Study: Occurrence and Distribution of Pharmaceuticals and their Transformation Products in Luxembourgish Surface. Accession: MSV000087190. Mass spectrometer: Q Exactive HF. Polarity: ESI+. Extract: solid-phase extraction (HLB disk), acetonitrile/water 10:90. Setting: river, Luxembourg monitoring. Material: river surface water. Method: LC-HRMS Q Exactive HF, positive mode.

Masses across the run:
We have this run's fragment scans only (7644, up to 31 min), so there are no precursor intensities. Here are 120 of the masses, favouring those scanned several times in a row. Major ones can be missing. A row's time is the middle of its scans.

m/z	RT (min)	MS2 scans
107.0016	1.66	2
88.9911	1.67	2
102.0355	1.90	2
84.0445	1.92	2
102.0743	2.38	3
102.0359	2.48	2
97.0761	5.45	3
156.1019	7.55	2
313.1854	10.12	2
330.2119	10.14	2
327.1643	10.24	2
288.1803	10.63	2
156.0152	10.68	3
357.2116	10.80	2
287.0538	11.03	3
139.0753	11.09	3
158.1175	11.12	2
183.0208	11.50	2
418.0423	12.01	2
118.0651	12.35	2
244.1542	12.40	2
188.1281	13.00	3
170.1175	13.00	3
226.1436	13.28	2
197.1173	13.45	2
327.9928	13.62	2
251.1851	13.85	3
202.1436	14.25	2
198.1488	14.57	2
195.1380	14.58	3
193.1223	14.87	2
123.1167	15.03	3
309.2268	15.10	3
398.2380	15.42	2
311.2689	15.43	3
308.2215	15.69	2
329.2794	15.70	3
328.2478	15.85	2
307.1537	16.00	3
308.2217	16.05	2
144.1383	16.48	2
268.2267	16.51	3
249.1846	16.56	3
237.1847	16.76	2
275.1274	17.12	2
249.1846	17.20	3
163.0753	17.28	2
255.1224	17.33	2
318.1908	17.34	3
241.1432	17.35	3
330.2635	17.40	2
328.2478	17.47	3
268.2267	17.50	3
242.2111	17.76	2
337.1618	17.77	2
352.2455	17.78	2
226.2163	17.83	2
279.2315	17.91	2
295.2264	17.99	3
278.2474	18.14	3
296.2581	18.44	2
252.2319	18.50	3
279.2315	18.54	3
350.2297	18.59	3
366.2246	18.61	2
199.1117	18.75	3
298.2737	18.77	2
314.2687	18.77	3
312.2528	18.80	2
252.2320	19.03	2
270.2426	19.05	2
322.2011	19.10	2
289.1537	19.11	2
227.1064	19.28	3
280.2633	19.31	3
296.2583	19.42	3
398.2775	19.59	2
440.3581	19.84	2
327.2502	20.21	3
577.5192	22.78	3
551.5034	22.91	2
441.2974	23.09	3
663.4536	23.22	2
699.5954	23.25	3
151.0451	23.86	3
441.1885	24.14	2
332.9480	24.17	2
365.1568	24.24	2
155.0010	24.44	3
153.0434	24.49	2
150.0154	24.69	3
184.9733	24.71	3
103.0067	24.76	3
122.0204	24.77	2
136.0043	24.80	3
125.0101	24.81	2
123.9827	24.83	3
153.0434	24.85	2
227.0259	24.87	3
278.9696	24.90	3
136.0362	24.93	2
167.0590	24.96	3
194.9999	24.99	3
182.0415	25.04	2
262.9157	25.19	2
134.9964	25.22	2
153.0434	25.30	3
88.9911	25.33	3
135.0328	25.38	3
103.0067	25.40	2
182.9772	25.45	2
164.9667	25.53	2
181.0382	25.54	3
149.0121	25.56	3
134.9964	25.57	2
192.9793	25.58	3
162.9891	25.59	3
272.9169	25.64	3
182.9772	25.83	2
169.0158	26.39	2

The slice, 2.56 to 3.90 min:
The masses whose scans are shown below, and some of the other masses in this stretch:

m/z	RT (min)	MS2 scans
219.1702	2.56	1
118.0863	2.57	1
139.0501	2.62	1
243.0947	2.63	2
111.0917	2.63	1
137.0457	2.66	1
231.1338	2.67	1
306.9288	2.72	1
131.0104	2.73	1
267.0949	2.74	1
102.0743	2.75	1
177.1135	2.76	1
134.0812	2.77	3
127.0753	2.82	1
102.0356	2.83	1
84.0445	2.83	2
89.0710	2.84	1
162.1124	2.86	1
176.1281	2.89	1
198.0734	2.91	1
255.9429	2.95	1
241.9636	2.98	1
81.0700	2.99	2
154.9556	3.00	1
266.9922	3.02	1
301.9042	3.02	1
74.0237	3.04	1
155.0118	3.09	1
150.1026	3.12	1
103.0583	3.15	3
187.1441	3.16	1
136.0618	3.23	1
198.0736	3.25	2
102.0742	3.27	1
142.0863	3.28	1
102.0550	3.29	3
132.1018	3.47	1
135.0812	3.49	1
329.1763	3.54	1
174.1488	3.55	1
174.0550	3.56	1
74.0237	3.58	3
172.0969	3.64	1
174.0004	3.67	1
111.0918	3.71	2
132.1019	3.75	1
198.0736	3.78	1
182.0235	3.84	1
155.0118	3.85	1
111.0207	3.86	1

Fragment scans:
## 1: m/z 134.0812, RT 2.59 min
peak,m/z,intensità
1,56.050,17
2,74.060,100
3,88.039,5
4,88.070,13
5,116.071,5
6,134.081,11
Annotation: Assigned product ions: 74.060 C3H8NO+, 56.050 C3H6N+. C5H12NO3+; most likely C5H11NO3 as [M+H]+. No structure assigned. Confidence 0.99. Likely class: Carboxylic acids and derivatives.
Ranked candidates for C5H11NO3 [M+H]+: methyl (2S,3S)-2-amino-3-hydroxybutanoate, COC(=O)C(N)C(C)O, p=0.14; methyl (2S)-2-amino-4-hydroxybutanoate, COC(=O)C(N)CCO (in silico), p=0.03; something else, p=0.83

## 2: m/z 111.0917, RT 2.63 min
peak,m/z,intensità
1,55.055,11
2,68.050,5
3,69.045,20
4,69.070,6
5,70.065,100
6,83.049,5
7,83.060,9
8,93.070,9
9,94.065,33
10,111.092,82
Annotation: The ion is C6H11N2+. Confidence 1.00.

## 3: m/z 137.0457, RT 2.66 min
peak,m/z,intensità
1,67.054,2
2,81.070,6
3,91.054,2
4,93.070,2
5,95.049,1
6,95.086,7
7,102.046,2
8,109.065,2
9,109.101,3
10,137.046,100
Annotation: C5H5N4O+; most likely C5H4N4O as [M+H]+. No structure assigned.

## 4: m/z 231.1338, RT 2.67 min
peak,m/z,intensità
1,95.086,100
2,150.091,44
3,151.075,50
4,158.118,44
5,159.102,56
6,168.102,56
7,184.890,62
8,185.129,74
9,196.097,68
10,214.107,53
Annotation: C10H19N2O4+; most likely C10H18N2O4 as [M+H]+. No structure assigned. Confidence 0.92.

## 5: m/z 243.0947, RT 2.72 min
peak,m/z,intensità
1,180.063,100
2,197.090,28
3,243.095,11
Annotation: Losses from the precursor: CH2O2 to 197.090. [M+H]+ of C8H13F3N2O3; best candidate, uncertain: N(6)-trifluoroacetyl-lysine, NC(CCCCNC(=O)C(F)(F)F)C(=O)O. Confidence 0.64.
Ranked candidates for C8H13F3N2O3 [M+H]+: N(6)-trifluoroacetyl-lysine, NC(CCCCNC(=O)C(F)(F)F)C(=O)O, p=0.64; something else, p=0.36

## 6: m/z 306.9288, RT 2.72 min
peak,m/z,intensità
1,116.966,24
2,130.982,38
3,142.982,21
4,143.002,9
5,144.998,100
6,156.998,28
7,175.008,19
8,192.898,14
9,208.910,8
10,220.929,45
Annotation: Losses from the precursor: C3H2O3 to 220.929. No confident formula. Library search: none.

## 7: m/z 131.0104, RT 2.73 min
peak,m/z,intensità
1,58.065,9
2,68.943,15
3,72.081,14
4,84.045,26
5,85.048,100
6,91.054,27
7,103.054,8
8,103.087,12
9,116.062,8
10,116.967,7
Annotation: No confident formula. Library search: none.

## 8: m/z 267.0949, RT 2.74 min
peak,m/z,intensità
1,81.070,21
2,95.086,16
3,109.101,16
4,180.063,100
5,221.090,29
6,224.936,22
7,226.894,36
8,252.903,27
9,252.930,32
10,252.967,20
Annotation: Losses from the precursor: CH2O2 to 221.090. Low-mass fragments fit 81.070 C6H9+. No confident formula. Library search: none.

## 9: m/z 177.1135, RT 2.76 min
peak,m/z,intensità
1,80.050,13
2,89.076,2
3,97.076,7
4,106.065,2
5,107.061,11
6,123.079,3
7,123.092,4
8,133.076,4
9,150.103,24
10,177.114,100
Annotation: Fragments: 150.103 C8H12N3+, 107.061 C6H7N2+, 80.050 C5H6N+. The ion is C9H13N4+. Confidence 0.99.

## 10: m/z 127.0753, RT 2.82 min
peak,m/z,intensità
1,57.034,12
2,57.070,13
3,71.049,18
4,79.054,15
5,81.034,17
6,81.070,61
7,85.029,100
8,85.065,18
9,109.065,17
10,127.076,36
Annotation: Fragments: 85.065 C5H9O+, 85.029 C4H5O2+, 81.070 C6H9+, 71.049 C4H7O+. The ion is C7H11O2+. Confidence 1.00.

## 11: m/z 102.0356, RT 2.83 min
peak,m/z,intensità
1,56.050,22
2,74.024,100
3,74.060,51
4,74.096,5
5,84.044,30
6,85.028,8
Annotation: Low-mass fragments fit 56.050 C3H6N+. No confident formula. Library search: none.

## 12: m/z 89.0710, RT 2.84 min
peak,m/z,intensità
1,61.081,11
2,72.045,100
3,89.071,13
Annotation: The ion is C3H9N2O+. May be an in-source fragment. Confidence 1.00.

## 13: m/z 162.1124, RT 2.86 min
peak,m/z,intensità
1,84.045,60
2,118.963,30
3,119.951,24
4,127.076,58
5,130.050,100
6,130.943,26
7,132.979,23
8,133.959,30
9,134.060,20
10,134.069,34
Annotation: Losses from the precursor: H2O + NH3 to 127.076. No confident formula. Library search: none.

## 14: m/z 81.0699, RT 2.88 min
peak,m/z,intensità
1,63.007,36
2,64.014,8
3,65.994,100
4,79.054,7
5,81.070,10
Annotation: The ion is C6H9+. May be an in-source fragment.

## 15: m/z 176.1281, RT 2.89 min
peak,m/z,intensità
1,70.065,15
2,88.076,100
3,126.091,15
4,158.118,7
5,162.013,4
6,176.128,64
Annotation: C8H18NO3+; most likely C8H17NO3 as [M+H]+. No structure assigned. Confidence 0.99. Likely class: Carboxylic acids and derivatives.
Ranked candidates for C8H17NO3 [M+H]+: methyl 3-(2-hydroxypropylamino)-2-methylpropanoate, COC(=O)C(C)CNCC(C)O, p=0.11; something else, p=0.89

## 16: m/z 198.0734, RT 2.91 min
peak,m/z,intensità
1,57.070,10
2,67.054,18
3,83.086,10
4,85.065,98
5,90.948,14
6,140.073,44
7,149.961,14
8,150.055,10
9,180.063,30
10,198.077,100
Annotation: Losses from the precursor: H2O to 180.063. Fragment formulas: 85.065 C5H9O+, 67.054 C5H7+, 57.070 C4H9+. Best ion formula, uncertain: C9H12NO4+. Confidence 0.88.

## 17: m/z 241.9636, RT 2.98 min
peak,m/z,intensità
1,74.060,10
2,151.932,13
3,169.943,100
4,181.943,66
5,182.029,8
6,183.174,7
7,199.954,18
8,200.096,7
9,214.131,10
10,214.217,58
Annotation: Losses from the precursor: C2H2O to 199.954, C2H4O2 to 181.943. No confident formula. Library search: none.

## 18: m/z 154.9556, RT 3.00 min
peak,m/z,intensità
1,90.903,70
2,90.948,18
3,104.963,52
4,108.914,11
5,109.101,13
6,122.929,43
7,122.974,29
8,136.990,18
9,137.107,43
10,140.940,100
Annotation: Likely iron adduct ion: FeC2H8O2Cl+. Confidence 0.97.

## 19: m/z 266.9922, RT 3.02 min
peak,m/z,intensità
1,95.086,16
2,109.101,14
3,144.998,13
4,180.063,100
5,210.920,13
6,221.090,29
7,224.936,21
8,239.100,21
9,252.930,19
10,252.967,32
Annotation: No confident formula. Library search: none.

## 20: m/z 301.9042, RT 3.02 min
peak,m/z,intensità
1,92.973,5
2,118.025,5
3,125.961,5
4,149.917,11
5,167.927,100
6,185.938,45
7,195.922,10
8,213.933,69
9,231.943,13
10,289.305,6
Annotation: Likely inorganic or metal-containing ion. Confidence 0.80.

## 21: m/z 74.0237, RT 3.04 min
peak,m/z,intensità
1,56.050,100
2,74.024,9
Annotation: The ion is C2H4NO2+. May be an in-source fragment.

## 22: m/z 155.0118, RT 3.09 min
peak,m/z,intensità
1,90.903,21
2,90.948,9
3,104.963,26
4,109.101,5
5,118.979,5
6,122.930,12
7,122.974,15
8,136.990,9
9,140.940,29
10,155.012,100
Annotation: Likely iron adduct ion: FeCH11N2O3+. Confidence 0.97.

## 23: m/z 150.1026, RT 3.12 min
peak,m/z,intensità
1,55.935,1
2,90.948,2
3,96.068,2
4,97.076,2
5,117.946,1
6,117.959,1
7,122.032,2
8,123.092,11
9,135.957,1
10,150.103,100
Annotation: The ion is C8H12N3+. Confidence 0.99.

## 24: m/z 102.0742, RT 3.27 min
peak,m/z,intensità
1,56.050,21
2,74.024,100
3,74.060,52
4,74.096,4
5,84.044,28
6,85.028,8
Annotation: No confident formula. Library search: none.

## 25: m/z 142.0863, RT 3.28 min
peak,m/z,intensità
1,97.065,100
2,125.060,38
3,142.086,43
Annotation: Fragment formulas: 125.060 C7H9O2+, 97.065 C6H9O+. The ion is C7H12NO2+. Confidence 1.00.

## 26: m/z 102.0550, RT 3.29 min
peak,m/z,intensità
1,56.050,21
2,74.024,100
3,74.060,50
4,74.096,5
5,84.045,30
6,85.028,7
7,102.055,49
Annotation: Losses from the precursor: H2O to 84.045, CO to 74.060, C2H4 to 74.024, CH2O2 to 56.050. Likely Homoserine lactone, NC1CCOC1=O (C4H7NO2, [M+H]+). Confidence 0.76.
Ranked candidates for C4H7NO2 [M+H]+: Homoserine lactone, NC1CCOC1=O, p=0.76; something else, p=0.24

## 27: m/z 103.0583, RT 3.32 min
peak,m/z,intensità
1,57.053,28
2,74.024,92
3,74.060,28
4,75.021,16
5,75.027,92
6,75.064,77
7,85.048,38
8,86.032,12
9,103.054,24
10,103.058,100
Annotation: Losses from the precursor: H2O to 85.048, CO to 75.064, C2H4 to 75.027, CH2O2 to 57.053. The ion is C4H8NO2+. The selected precursor is its M+1 isotope peak.

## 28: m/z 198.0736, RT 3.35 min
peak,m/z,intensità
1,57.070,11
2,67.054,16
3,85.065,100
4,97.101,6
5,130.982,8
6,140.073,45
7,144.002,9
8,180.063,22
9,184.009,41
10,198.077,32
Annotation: Losses from the precursor: H2O to 180.063. Best ion formula, uncertain: C7H13NNaO4+. This ion alone may not settle the call. Confidence 0.86.

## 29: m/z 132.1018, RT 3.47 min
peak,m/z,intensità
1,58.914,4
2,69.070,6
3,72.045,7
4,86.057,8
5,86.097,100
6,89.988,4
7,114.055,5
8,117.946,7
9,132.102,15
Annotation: Losses from the precursor: CH2O2 to 86.097. Tentatively Isoleucine, CCC(C)C(N)C(=O)O or a related isomer (C6H13NO2, [M+H]+). Confidence 0.52. Likely class: Carboxylic acids and derivatives.

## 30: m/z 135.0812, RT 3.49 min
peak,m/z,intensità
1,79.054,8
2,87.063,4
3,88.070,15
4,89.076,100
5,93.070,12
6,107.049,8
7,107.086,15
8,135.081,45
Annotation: Losses from the precursor: CO to 107.086, C2H2O to 93.070. The ion is C9H11O+.

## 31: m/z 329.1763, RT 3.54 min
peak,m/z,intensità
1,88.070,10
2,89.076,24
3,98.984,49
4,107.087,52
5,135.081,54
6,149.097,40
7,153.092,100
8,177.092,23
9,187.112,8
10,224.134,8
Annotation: Low-mass fragments fit 149.097 C10H13O+, 135.081 C9H11O+. No confident formula. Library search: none.

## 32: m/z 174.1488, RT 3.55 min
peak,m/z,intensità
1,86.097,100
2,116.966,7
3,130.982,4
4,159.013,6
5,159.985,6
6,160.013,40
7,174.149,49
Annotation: C9H20NO2+; most likely C9H19NO2 as [M+H]+. No structure assigned. Confidence 0.93.

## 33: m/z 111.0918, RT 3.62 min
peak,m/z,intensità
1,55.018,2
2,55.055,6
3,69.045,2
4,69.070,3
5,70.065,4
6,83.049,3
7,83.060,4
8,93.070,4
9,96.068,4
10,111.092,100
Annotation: The ion is C6H11N2+. Confidence 1.00.

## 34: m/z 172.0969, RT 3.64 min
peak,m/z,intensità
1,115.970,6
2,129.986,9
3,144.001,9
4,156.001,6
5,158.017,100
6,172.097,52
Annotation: Best ion formula, uncertain: C8H14NO3+. May be an in-source fragment. Some main peaks are unassigned, so the spectrum may be mixed.

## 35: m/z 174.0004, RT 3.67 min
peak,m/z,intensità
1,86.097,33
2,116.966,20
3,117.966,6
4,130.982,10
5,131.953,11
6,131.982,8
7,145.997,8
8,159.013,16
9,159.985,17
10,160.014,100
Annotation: Losses from the precursor: C3H6 to 131.953. No confident formula. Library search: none.

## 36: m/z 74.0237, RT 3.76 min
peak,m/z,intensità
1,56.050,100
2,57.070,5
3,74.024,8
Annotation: The ion is C2H4NO2+. May be an in-source fragment.

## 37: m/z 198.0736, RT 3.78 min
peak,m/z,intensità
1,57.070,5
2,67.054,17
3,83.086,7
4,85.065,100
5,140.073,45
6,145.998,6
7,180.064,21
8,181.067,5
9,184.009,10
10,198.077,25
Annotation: Losses from the precursor: H2O to 180.064. Best ion formula, uncertain: C7H13NNaO4+. Confidence 0.59.

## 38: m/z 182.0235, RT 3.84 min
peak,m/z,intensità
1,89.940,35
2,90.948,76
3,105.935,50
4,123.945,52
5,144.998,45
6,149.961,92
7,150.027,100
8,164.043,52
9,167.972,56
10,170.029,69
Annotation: Likely iron adduct ion: FeC4H14O4+. Confidence 0.90.

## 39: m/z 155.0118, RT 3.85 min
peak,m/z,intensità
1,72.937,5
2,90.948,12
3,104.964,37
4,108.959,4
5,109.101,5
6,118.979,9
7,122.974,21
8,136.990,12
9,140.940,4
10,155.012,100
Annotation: Likely iron adduct ion: FeCH11N2O3+. Confidence 0.97.

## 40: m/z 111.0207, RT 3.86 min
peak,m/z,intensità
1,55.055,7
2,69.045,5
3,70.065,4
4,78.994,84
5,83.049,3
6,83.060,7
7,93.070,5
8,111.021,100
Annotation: Losses from the precursor: CH4O to 78.994. C4H8KO+; most likely C4H8O as [M+K]+. No structure assigned. This ion alone may not settle the call. Confidence 0.83.

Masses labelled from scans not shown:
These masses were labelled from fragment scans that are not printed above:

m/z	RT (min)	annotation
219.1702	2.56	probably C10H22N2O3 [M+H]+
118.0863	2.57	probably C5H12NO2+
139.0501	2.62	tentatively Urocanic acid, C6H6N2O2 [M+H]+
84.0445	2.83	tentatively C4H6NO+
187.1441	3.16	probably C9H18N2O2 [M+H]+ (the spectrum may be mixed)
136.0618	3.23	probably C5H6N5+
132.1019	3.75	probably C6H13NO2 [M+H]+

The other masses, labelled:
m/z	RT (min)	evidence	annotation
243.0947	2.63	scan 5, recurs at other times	tentatively N(6)-trifluoroacetyl-lysine, C8H13F3N2O3 [M+H]+ (perhaps background, or a peak's tail)
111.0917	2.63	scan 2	C6H11N2+
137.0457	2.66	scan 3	probably C5H4N4O [M+H]+
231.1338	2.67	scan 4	probably C10H18N2O4 [M+H]+
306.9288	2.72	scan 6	unlabelled
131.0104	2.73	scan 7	unlabelled
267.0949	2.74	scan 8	unlabelled
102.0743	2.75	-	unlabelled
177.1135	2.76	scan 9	C9H13N4+
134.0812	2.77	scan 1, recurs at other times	probably C5H11NO3 [M+H]+ (perhaps background, or a peak's tail)
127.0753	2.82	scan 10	C7H11O2+
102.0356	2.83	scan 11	unlabelled
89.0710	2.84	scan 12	C3H9N2O+
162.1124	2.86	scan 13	unlabelled
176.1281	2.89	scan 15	probably C8H17NO3 [M+H]+
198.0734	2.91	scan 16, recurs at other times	tentatively C9H12NO4+ (perhaps background, or a peak's tail)
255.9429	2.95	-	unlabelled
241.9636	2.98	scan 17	unlabelled
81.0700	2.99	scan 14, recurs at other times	probably C6H9+ (perhaps background, or a peak's tail)
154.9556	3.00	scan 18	probably an iron adduct ion
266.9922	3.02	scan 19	unlabelled
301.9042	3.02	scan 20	probably an inorganic or metal-containing ion
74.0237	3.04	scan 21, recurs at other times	probably C2H4NO2+ (perhaps background, or a peak's tail)
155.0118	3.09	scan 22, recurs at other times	probably an iron adduct ion (perhaps background, or a peak's tail)
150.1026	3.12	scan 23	C8H12N3+
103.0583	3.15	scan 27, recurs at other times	perhaps an isotope peak of C4H8NO2+ (perhaps background, or a peak's tail)
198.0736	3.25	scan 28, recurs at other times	tentatively C7H13NNaO4+ (perhaps background, or a peak's tail)
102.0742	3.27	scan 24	unlabelled
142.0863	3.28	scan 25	C7H12NO2+
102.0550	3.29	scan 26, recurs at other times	likely Homoserine lactone, C4H7NO2 [M+H]+ (perhaps background, or a peak's tail)
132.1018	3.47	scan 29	tentatively Isoleucine or an isomer, C6H13NO2 [M+H]+
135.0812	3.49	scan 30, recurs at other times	probably C9H11O+ (perhaps background, or a peak's tail)
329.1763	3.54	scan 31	unlabelled
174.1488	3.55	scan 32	probably C9H19NO2 [M+H]+
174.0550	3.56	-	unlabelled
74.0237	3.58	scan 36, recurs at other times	probably C2H4NO2+ (perhaps background, or a peak's tail)
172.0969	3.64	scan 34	tentatively C8H14NO3+ (the spectrum may be mixed)
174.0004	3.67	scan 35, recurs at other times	unlabelled (perhaps background, or a peak's tail)
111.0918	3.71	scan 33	C6H11N2+
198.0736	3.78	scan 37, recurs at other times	tentatively C7H13NNaO4+ (perhaps background, or a peak's tail)
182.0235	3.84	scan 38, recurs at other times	probably an iron adduct ion (perhaps background, or a peak's tail)
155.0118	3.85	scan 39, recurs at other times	probably an iron adduct ion (perhaps background, or a peak's tail)
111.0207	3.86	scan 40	probably C4H8O [M+K]+